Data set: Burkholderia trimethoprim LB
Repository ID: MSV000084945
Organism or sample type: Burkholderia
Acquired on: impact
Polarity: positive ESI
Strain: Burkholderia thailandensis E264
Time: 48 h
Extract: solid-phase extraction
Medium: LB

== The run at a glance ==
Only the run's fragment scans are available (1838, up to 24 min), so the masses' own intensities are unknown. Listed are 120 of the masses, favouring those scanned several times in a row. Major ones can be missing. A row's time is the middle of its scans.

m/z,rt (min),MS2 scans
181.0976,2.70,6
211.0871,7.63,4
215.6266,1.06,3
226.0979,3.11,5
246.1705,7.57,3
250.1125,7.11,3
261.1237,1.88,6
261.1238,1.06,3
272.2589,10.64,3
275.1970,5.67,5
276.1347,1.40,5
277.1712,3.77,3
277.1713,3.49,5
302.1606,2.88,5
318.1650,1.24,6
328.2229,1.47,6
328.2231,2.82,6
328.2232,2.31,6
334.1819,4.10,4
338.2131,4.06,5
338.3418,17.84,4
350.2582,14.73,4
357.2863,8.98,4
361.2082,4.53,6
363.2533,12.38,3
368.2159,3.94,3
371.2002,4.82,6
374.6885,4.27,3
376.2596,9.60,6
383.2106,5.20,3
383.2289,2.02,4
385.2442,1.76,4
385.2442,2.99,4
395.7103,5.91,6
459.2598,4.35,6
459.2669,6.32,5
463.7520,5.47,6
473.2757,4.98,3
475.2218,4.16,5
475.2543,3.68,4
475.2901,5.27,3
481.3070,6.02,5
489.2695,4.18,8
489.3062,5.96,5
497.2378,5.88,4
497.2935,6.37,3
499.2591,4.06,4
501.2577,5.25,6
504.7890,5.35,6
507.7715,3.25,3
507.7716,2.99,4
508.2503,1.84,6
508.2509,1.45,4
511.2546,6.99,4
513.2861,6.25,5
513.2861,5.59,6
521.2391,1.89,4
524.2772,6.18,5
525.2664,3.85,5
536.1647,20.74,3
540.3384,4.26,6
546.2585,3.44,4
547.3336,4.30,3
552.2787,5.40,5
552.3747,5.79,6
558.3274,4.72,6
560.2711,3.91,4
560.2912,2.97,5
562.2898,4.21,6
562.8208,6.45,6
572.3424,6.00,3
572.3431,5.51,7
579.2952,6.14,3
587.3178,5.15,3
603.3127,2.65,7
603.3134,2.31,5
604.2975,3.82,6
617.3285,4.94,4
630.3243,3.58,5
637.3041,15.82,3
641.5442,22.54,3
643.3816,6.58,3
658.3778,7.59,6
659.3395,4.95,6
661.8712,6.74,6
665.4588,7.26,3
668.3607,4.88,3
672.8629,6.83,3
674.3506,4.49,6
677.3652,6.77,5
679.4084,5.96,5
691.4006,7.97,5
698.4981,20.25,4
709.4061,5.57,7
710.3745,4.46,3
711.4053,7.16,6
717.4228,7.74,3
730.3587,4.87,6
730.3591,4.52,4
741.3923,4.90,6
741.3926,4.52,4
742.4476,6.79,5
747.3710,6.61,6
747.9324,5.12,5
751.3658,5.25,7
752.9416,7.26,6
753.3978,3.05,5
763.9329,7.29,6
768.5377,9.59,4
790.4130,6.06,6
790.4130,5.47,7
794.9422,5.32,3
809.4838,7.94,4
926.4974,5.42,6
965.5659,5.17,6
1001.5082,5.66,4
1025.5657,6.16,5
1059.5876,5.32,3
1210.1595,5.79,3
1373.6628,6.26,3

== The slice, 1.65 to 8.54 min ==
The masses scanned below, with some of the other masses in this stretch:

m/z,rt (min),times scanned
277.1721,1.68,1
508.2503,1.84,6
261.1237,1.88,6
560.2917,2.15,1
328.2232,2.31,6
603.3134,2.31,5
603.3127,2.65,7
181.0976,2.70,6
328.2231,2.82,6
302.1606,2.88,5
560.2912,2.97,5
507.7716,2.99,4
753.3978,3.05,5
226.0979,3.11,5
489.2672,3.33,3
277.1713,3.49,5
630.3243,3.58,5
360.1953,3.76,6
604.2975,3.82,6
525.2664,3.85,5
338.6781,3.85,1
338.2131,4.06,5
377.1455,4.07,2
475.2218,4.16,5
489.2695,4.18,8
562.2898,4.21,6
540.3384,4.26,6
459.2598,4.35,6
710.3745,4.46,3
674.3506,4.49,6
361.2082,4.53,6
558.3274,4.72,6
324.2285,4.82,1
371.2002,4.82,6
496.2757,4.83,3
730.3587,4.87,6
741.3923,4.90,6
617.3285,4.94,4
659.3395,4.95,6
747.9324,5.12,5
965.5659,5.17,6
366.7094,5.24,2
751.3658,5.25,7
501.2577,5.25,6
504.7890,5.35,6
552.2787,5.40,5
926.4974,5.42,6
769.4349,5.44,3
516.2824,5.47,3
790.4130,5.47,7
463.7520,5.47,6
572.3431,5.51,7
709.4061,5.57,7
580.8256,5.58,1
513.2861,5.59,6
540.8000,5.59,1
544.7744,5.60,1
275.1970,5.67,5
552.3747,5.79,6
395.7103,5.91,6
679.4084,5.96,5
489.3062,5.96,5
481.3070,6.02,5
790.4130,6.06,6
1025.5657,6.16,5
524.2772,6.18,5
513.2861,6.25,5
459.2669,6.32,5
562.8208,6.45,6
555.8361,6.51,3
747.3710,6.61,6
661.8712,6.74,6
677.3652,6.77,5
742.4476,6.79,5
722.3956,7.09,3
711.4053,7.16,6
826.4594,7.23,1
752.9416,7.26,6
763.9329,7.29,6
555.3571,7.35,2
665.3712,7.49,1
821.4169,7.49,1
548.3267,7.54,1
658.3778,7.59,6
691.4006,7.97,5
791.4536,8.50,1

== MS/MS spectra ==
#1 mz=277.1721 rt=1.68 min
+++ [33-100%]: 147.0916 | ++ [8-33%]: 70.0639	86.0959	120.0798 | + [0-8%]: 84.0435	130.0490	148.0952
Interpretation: Low-mass fragments fit 147.0916 C9H11N2+, 86.0959 C5H12N+.

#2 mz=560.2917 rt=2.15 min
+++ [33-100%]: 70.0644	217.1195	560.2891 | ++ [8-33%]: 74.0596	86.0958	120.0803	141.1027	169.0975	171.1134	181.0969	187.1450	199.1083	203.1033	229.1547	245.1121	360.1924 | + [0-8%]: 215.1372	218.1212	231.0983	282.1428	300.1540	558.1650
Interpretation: Low-mass fragments fit 169.0975 C8H13N2O2+, 141.1027 C7H13N2O+, 86.0958 C5H12N+, 74.0596 C3H8NO+, 70.0644 C4H8N+.

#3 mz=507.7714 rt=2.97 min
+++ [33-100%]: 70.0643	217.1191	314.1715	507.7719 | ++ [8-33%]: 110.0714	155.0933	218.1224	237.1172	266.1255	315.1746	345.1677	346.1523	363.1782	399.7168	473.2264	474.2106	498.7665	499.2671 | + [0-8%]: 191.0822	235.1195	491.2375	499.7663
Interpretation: Low-mass fragments fit 110.0714 C5H8N3+.

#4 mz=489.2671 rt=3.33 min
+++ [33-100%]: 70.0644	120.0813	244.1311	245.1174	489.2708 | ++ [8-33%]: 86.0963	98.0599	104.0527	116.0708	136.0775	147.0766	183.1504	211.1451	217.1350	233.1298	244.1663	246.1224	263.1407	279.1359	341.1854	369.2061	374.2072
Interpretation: Low-mass fragments fit 147.0766 C5H11N2O3+, 116.0708 C5H10NO2+, 86.0963 C5H12N+, 70.0644 C4H8N+.

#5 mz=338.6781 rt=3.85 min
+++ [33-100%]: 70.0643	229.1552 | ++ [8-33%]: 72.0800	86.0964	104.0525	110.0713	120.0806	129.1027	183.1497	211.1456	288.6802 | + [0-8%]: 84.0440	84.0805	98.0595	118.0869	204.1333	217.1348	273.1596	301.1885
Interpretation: Low-mass fragments fit 129.1027 C6H13N2O+, 110.0713 C5H8N3+, 86.0964 C5H12N+, 72.0800 C4H10N+.

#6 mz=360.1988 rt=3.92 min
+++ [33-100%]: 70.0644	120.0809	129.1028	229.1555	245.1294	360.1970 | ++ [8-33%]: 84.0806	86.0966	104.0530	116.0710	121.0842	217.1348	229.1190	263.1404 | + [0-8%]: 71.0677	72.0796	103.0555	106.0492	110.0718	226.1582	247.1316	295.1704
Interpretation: Low-mass fragments fit 129.1028 C6H13N2O+, 116.0710 C5H10NO2+, 106.0492 C3H8NO3+, 86.0966 C5H12N+, 84.0806 C5H10N+, 70.0644 C4H8N+.

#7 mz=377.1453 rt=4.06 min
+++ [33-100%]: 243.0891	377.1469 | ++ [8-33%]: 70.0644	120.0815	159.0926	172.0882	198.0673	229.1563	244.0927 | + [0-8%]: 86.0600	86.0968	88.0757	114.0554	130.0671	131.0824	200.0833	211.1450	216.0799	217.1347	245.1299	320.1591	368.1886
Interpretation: Likely Riboflavin, Cc1cc2nc3c(=O)[nH]c(=O)nc-3n(CC(O)C(O)C(O)CO)c2cc1C (C17H20N4O6, [M+H]+).
Assigned peaks: m/z 377.1469 C17H21N4O6+ precursor; m/z 245.1299 C14H17N2O2+; m/z 217.1347 C13H17N2O+; m/z 216.0799 C16H10N+; m/z 200.0833 C13H12O2+•; m/z 198.0673 C11H8N3O+; m/z 172.0882 C12H12O+•; m/z 159.0926 C10H11N2+; m/z 131.0824 C5H11N2O2+; m/z 114.0554 C5H8NO2+; m/z 88.0757 C4H10NO+; m/z 86.0968 C5H12N+; m/z 86.0600 C4H8NO+; m/z 70.0644 C4H8N+
Structure candidates for C17H20N4O6 [M+H]+, most likely first: Riboflavin, Cc1cc2nc3c(=O)[nH]c(=O)nc-3n(CC(O)C(O)C(O)CO)c2cc1C 0.80; Cc1cc2nc3[nH]c(=O)n(CC(O)C(O)C(O)CO)c(=O)c3nc2cc1C 0.03; Cc1cccc2c1nc1c(=O)n(C)c(=O)nc-1n2CC(O)C(O)C(O)CO 0.03; not listed 0.14

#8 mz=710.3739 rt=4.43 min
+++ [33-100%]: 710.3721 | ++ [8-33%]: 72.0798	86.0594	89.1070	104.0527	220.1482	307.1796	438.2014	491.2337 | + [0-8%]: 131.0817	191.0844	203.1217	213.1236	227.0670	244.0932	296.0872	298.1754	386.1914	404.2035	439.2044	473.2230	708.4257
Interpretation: Likely formula C29H55N7O11S ([M+H]+, ion C29H56N7O11S+).
Assigned peaks: m/z 710.3721 C29H56N7O11S+ precursor; m/z 438.2014 C16H32N5O7S+; m/z 404.2035 C17H30N3O8+; m/z 296.0872 C12H14N3O6+; m/z 220.1482 C9H22N3OS+; m/z 213.1236 C10H17N2O3+; m/z 203.1217 C9H19N2OS+; m/z 191.0844 C7H15N2O2S+; m/z 131.0817 C5H11N2O2+; m/z 104.0527 C4H10NS+; m/z 89.1070 C4H13N2+; m/z 86.0594 C4H8NO+

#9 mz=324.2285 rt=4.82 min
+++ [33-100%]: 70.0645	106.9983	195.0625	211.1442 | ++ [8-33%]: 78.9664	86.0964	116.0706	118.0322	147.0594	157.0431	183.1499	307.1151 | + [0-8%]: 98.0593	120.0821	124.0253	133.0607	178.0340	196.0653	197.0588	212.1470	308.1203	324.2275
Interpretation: Ion formula probably C17H30N3O3+.

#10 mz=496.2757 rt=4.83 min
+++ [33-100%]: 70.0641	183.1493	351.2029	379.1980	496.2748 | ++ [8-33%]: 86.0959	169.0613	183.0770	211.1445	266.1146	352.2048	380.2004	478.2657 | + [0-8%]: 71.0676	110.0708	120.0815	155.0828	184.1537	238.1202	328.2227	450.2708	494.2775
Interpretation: Likely formula C23H37N5O7 ([M+H]+, ion C23H38N5O7+).
Assigned peaks: m/z 496.2748 C23H38N5O7+ precursor; m/z 478.2657 C23H36N5O6+ (H2O lost); m/z 450.2708 C22H36N5O5+ (CH2O2 lost); m/z 379.1980 C18H27N4O5+; m/z 351.2029 C17H27N4O4+; m/z 328.2227 C16H30N3O4+; m/z 266.1146 C12H16N3O4+; m/z 211.1445 C11H19N2O2+; m/z 183.0770 C8H11N2O3+; m/z 169.0613 C7H9N2O3+; m/z 110.0708 C5H8N3+; m/z 86.0959 C5H12N+
Structure candidates for C23H37N5O7 [M+H]+, most likely first: CCC(C)C(NC(=O)C1CCCN1C(=O)CNC(=O)C1CCC(=O)N1)C(=O)NC(C(=O)O)C(C)C (in silico) 0.08; CC(C)CC(NC(=O)C1CCCN1C(=O)CNC(=O)C1CCC(=O)N1)C(=O)NC(C(=O)O)C(C)C (in silico) 0.06; not listed 0.86

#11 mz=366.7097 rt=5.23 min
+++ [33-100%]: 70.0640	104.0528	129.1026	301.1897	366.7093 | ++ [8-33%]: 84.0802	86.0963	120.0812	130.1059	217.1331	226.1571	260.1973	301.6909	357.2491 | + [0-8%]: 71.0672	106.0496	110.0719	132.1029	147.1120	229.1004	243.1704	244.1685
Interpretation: Low-mass fragments fit 132.1029 C6H14NO2+, 129.1026 C6H13N2O+, 106.0496 C3H8NO3+, 86.0963 C5H12N+, 84.0802 C5H10N+.

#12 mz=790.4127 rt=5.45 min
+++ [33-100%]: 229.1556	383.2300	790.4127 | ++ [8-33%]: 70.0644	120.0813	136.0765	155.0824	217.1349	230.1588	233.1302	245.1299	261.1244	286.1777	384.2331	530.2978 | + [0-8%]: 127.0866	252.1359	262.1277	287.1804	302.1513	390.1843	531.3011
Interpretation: [M+H]+ of C41H55N7O9; probably CCC(C)C(NC(=O)C1CCCN1C(=O)CNC(=O)C1CCCN1C(=O)C(Cc1ccccc1)NC(=O)C1CCCN1C(=O)C(N)Cc1ccc(O)cc1)C(=O)O or a near isomer.
Assigned peaks: m/z 790.4127 C41H56N7O9+ precursor; m/z 530.2978 C27H40N5O6+; m/z 302.1513 C16H20N3O3+; m/z 261.1244 C14H17N2O3+; m/z 245.1299 C14H17N2O2+; m/z 217.1349 C13H17N2O+; m/z 155.0824 C7H11N2O2+; m/z 136.0765 C8H10NO+; m/z 127.0866 C6H11N2O+; m/z 70.0644 C4H8N+

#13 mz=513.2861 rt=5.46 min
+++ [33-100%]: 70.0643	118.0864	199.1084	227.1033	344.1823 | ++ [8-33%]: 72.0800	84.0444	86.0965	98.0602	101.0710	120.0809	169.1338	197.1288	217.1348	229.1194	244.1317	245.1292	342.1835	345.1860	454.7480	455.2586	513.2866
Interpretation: Low-mass fragments fit 169.1338 C9H17N2O+, 118.0864 C5H12NO2+, 101.0710 C4H9N2O+, 98.0602 C5H8NO+, 86.0965 C5H12N+, 84.0444 C4H6NO+.

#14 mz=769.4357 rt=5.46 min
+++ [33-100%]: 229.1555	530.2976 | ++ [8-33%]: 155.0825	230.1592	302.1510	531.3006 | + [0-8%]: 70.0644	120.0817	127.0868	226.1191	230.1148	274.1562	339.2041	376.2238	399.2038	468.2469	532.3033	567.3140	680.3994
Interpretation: Low-mass fragments fit 127.0868 C6H11N2O+, 70.0644 C4H8N+.

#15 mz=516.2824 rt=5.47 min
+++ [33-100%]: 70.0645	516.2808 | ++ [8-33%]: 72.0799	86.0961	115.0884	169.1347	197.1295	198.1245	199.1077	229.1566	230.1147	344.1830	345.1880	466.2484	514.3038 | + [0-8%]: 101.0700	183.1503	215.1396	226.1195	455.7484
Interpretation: Ion formula probably C26H38N5O6+. Another ion of the same compound would help confirm this.
Assigned peaks: m/z 516.2808 C26H38N5O6+ precursor; m/z 345.1880 C15H27N3O6+•; m/z 344.1830 C15H26N3O6+; m/z 230.1147 C9H16N3O4+; m/z 226.1195 C10H16N3O3+; m/z 215.1396 C10H19N2O3+; m/z 199.1077 C9H15N2O3+; m/z 198.1245 C9H16N3O2+; m/z 197.1295 C10H17N2O2+; m/z 169.1347 C9H17N2O+; m/z 86.0961 C5H12N+; m/z 72.0799 C4H10N+; m/z 70.0645 C4H8N+

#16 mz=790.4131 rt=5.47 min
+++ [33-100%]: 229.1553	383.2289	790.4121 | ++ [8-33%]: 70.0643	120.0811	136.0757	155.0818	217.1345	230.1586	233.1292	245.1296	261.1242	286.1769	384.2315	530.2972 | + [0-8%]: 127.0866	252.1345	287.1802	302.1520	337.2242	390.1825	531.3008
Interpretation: [M+H]+ of C41H55N7O9; probably CCC(C)C(NC(=O)C1CCCN1C(=O)CNC(=O)C1CCCN1C(=O)C(Cc1ccccc1)NC(=O)C1CCCN1C(=O)C(N)Cc1ccc(O)cc1)C(=O)O or a near isomer.
Assigned peaks: m/z 790.4121 C41H56N7O9+ precursor; m/z 530.2972 C27H40N5O6+; m/z 390.1825 C23H24N3O3+; m/z 261.1242 C14H17N2O3+; m/z 252.1345 C12H18N3O3+; m/z 245.1296 C14H17N2O2+; m/z 233.1292 C13H17N2O2+; m/z 217.1345 C13H17N2O+; m/z 155.0818 C7H11N2O2+; m/z 136.0757 C8H10NO+; m/z 127.0866 C6H11N2O+; m/z 70.0643 C4H8N+

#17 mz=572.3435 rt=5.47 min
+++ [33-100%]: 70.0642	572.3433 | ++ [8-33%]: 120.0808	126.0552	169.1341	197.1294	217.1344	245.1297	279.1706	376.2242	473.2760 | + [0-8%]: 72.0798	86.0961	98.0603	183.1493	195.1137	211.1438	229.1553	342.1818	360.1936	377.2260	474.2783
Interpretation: [M+H]+ of C30H45N5O6; a weak lead is CC(C)CC(NC(=O)C(Cc1ccccc1)NC(=O)C1CCCN1C(=O)C1CCCN1C(=O)C(N)C(C)C)C(=O)O or something close to it.
Assigned peaks: m/z 572.3433 C30H46N5O6+ precursor; m/z 473.2760 C25H37N4O5+ (C5H9NO lost); m/z 376.2242 C20H30N3O4+; m/z 342.1818 C19H24N3O3+; m/z 279.1706 C15H23N2O3+; m/z 245.1297 C14H17N2O2+; m/z 217.1344 C13H17N2O+; m/z 211.1438 C11H19N2O2+; m/z 197.1294 C10H17N2O2+; m/z 195.1137 C10H15N2O2+; m/z 169.1341 C9H17N2O+; m/z 126.0552 C6H8NO2+; m/z 98.0603 C5H8NO+; m/z 86.0961 C5H12N+; m/z 70.0642 C4H8N+

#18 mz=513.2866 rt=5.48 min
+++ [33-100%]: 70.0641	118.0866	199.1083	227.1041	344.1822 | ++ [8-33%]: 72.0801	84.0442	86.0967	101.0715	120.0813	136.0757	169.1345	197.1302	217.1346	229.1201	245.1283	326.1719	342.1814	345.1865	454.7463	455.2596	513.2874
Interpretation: Low-mass fragments fit 169.1345 C9H17N2O+, 118.0866 C5H12NO2+, 101.0715 C4H9N2O+, 86.0967 C5H12N+, 84.0442 C4H6NO+, 72.0801 C4H10N+.

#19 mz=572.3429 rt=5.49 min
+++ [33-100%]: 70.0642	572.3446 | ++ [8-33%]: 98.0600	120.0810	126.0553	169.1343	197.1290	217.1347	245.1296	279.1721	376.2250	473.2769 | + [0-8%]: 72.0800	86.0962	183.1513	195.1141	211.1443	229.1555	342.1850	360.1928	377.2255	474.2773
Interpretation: Ion formula C30H46N5O6+; adduct and structure open.
Assigned peaks: m/z 572.3446 C30H46N5O6+ precursor; m/z 473.2769 C25H37N4O5+ (C5H9NO lost); m/z 360.1928 C19H26N3O4+; m/z 279.1721 C15H23N2O3+; m/z 245.1296 C14H17N2O2+; m/z 217.1347 C13H17N2O+; m/z 211.1443 C11H19N2O2+; m/z 197.1290 C10H17N2O2+; m/z 169.1343 C9H17N2O+; m/z 126.0553 C6H8NO2+; m/z 98.0600 C5H8NO+; m/z 86.0962 C5H12N+; m/z 72.0800 C4H10N+

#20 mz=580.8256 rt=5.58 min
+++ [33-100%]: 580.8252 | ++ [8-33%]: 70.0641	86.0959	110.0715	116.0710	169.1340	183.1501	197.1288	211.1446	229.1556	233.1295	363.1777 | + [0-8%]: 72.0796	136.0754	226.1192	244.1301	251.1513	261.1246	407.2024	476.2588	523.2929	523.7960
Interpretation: Low-mass fragments fit 169.1340 C9H17N2O+, 116.0710 C5H10NO2+, 86.0959 C5H12N+.

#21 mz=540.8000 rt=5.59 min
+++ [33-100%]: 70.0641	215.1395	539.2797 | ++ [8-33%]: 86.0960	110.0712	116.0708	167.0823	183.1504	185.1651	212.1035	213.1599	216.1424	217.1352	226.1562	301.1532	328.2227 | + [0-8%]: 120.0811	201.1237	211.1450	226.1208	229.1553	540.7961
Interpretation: Low-mass fragments fit 116.0708 C5H10NO2+, 110.0712 C5H8N3+, 86.0960 C5H12N+.

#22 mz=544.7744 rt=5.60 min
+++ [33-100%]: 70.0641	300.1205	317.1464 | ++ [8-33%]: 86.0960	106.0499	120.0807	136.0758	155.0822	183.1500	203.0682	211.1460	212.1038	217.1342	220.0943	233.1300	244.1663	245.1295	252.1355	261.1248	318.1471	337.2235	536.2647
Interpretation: Low-mass fragments fit 136.0758 C8H10NO+, 106.0499 C3H8NO3+, 86.0960 C5H12N+.

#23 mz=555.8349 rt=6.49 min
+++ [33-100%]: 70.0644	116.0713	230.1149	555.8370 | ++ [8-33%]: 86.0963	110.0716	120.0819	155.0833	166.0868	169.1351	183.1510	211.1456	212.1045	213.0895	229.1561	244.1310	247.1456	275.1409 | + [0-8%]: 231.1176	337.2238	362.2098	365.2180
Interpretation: Low-mass fragments fit 116.0713 C5H10NO2+, 86.0963 C5H12N+, 70.0644 C4H8N+.

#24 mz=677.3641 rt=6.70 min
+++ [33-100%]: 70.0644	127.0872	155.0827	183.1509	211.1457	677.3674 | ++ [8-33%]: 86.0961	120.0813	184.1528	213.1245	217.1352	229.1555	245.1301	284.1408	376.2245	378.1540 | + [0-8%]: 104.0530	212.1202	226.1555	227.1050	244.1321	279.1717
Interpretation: Likely formula C36H48N6O7 ([M+H]+, ion C36H49N6O7+).
Assigned peaks: m/z 677.3674 C36H49N6O7+ precursor; m/z 376.2245 C20H30N3O4+; m/z 279.1717 C15H23N2O3+; m/z 227.1050 C11H11N6+; m/z 226.1555 C11H20N3O2+; m/z 213.1245 C10H17N2O3+; m/z 155.0827 C7H11N2O2+; m/z 127.0872 C6H11N2O+; m/z 86.0961 C5H12N+; m/z 70.0644 C4H8N+
Structure candidates for C36H48N6O7 [M+H]+, most likely first: CC(C)CC(NC(=O)C1CCCN1C(=O)C(Cc1ccccc1)NC(=O)C1CCCN1C(=O)CN)C(=O)NC(Cc1ccccc1)C(=O)O (in silico) 0.11; CCC(C)C(NC(=O)C1CCCN1C(=O)C(Cc1ccccc1)NC(=O)C1CCCN1C(=O)CN)C(=O)NC(Cc1ccccc1)C(=O)O (in silico) 0.05; not listed 0.84

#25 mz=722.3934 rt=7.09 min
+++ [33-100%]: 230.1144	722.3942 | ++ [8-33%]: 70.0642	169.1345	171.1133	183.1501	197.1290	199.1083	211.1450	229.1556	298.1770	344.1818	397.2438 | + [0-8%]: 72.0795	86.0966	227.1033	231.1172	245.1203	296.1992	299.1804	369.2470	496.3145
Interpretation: Low-mass fragments fit 169.1345 C9H17N2O+, 86.0966 C5H12N+.

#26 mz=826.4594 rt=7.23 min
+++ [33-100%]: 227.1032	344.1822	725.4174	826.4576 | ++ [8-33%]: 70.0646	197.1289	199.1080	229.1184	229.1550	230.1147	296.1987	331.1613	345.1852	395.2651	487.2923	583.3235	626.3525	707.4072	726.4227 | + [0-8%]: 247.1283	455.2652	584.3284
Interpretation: Low-mass fragments fit 70.0646 C4H8N+.

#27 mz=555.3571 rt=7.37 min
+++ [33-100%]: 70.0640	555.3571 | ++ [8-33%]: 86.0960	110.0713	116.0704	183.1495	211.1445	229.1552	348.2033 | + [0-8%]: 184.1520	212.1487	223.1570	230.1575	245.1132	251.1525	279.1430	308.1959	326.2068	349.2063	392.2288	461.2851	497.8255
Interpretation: Low-mass fragments fit 116.0704 C5H10NO2+, 110.0713 C5H8N3+, 86.0960 C5H12N+.

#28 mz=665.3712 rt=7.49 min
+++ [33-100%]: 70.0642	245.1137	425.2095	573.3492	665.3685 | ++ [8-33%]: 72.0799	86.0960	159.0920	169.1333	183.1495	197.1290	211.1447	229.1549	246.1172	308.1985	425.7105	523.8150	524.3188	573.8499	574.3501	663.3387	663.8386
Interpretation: Low-mass fragments fit 159.0920 C10H11N2+, 86.0960 C5H12N+.

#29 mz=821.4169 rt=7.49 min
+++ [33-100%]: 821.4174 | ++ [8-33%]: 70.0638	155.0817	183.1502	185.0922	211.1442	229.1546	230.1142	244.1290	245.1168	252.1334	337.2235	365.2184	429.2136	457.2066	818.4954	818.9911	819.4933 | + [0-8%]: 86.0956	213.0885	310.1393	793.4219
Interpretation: Ion formula probably C41H57N8O10+.
Assigned peaks: m/z 821.4174 C41H57N8O10+ precursor; m/z 793.4219 C40H57N8O9+ (CO lost); m/z 310.1393 C14H20N3O5+; m/z 245.1168 C15H17O3+; m/z 244.1290 C10H18N3O4+; m/z 213.0885 C10H9N6+; m/z 211.1442 C11H19N2O2+; m/z 185.0922 C8H13N2O3+; m/z 155.0817 C7H11N2O2+; m/z 86.0956 C5H12N+

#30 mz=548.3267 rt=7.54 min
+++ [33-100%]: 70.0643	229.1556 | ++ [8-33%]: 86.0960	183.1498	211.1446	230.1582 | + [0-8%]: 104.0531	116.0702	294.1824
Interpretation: Low-mass fragments fit 116.0702 C5H10NO2+, 86.0960 C5H12N+.

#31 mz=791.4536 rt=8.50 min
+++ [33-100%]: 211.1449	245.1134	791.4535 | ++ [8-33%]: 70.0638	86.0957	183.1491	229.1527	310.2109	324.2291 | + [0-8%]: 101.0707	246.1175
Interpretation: Low-mass fragments fit 101.0707 C4H9N2O+, 86.0957 C5H12N+.

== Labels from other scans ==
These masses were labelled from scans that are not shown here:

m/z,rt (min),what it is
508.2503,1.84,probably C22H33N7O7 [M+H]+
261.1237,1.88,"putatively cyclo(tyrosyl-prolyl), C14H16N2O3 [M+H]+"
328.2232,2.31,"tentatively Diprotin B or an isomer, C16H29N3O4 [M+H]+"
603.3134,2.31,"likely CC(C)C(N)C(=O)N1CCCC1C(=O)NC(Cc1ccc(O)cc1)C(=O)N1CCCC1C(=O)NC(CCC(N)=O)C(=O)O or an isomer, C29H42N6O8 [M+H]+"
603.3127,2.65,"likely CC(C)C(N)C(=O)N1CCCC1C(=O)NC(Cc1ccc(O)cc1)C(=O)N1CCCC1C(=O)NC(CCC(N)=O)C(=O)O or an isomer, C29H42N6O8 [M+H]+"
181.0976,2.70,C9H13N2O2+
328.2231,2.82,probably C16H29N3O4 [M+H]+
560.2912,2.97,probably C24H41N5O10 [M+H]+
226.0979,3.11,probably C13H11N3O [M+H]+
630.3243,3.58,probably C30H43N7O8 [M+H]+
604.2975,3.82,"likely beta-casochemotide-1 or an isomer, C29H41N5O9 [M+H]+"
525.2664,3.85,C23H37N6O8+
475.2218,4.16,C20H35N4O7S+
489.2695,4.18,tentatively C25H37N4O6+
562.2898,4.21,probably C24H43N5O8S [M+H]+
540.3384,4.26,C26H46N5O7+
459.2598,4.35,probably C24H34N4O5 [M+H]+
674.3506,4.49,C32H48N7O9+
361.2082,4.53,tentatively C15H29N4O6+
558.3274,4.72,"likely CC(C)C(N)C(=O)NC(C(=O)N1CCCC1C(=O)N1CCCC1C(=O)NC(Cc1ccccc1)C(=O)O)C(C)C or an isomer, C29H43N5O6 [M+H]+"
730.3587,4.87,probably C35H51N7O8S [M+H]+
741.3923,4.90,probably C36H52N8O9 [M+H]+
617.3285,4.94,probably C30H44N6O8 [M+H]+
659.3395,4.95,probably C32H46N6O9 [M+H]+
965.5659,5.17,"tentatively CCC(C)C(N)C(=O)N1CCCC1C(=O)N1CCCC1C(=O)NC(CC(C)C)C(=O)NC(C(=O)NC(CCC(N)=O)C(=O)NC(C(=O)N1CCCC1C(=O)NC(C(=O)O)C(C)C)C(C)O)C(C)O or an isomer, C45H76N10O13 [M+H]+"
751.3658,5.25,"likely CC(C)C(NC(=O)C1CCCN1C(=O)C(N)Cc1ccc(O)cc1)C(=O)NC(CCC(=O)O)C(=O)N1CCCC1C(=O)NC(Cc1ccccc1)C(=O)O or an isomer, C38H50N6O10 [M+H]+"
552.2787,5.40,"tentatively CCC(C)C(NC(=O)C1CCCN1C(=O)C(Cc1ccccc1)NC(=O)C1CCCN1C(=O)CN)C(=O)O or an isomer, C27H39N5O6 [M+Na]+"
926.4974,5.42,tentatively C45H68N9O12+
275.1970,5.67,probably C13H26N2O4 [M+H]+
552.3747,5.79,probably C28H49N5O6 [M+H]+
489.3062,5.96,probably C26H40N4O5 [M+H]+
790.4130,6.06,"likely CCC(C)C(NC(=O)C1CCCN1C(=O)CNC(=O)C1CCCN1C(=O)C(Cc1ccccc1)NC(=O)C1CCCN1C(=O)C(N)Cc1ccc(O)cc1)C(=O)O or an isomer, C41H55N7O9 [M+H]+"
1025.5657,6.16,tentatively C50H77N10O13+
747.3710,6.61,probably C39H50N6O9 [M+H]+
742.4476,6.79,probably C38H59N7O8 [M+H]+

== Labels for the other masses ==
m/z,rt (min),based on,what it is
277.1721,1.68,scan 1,unlabelled
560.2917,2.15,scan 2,unlabelled
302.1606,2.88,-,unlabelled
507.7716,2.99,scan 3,unlabelled
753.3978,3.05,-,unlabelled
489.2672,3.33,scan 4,unlabelled
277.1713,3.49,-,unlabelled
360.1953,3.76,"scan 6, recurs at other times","unlabelled (perhaps background, or a peak's tail)"
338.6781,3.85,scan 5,unlabelled
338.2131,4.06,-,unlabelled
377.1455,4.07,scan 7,"likely Riboflavin, C17H20N4O6 [M+H]+"
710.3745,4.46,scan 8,probably C29H55N7O11S [M+H]+
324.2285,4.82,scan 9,tentatively C17H30N3O3+
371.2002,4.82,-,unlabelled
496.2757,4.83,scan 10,probably C23H37N5O7 [M+H]+
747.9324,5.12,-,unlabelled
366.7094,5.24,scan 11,unlabelled
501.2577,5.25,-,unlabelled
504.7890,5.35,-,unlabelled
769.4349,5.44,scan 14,unlabelled
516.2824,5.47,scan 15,tentatively C26H38N5O6+
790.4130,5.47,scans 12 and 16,"likely CCC(C)C(NC(=O)C1CCCN1C(=O)CNC(=O)C1CCCN1C(=O)C(Cc1ccccc1)NC(=O)C1CCCN1C(=O)C(N)Cc1ccc(O)cc1)C(=O)O or an isomer, C41H55N7O9 [M+H]+"
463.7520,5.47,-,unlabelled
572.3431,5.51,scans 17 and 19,"tentatively CC(C)CC(NC(=O)C(Cc1ccccc1)NC(=O)C1CCCN1C(=O)C1CCCN1C(=O)C(N)C(C)C)C(=O)O or an isomer, C30H45N5O6 [M+H]+"
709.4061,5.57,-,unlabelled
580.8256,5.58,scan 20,unlabelled
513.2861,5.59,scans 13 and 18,unlabelled
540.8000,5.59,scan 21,unlabelled
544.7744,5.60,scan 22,unlabelled
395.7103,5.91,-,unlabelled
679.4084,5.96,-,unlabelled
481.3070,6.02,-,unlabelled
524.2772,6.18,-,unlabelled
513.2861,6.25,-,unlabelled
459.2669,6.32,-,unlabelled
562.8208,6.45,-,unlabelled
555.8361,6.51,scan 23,unlabelled
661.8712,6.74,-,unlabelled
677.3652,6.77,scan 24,probably C36H48N6O7 [M+H]+
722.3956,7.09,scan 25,unlabelled
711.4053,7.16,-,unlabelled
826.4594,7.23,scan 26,unlabelled
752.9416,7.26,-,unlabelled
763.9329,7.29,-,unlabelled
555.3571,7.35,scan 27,unlabelled
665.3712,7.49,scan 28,unlabelled
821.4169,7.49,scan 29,tentatively C41H57N8O10+
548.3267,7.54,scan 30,unlabelled
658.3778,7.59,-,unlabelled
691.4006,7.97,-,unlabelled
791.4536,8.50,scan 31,unlabelled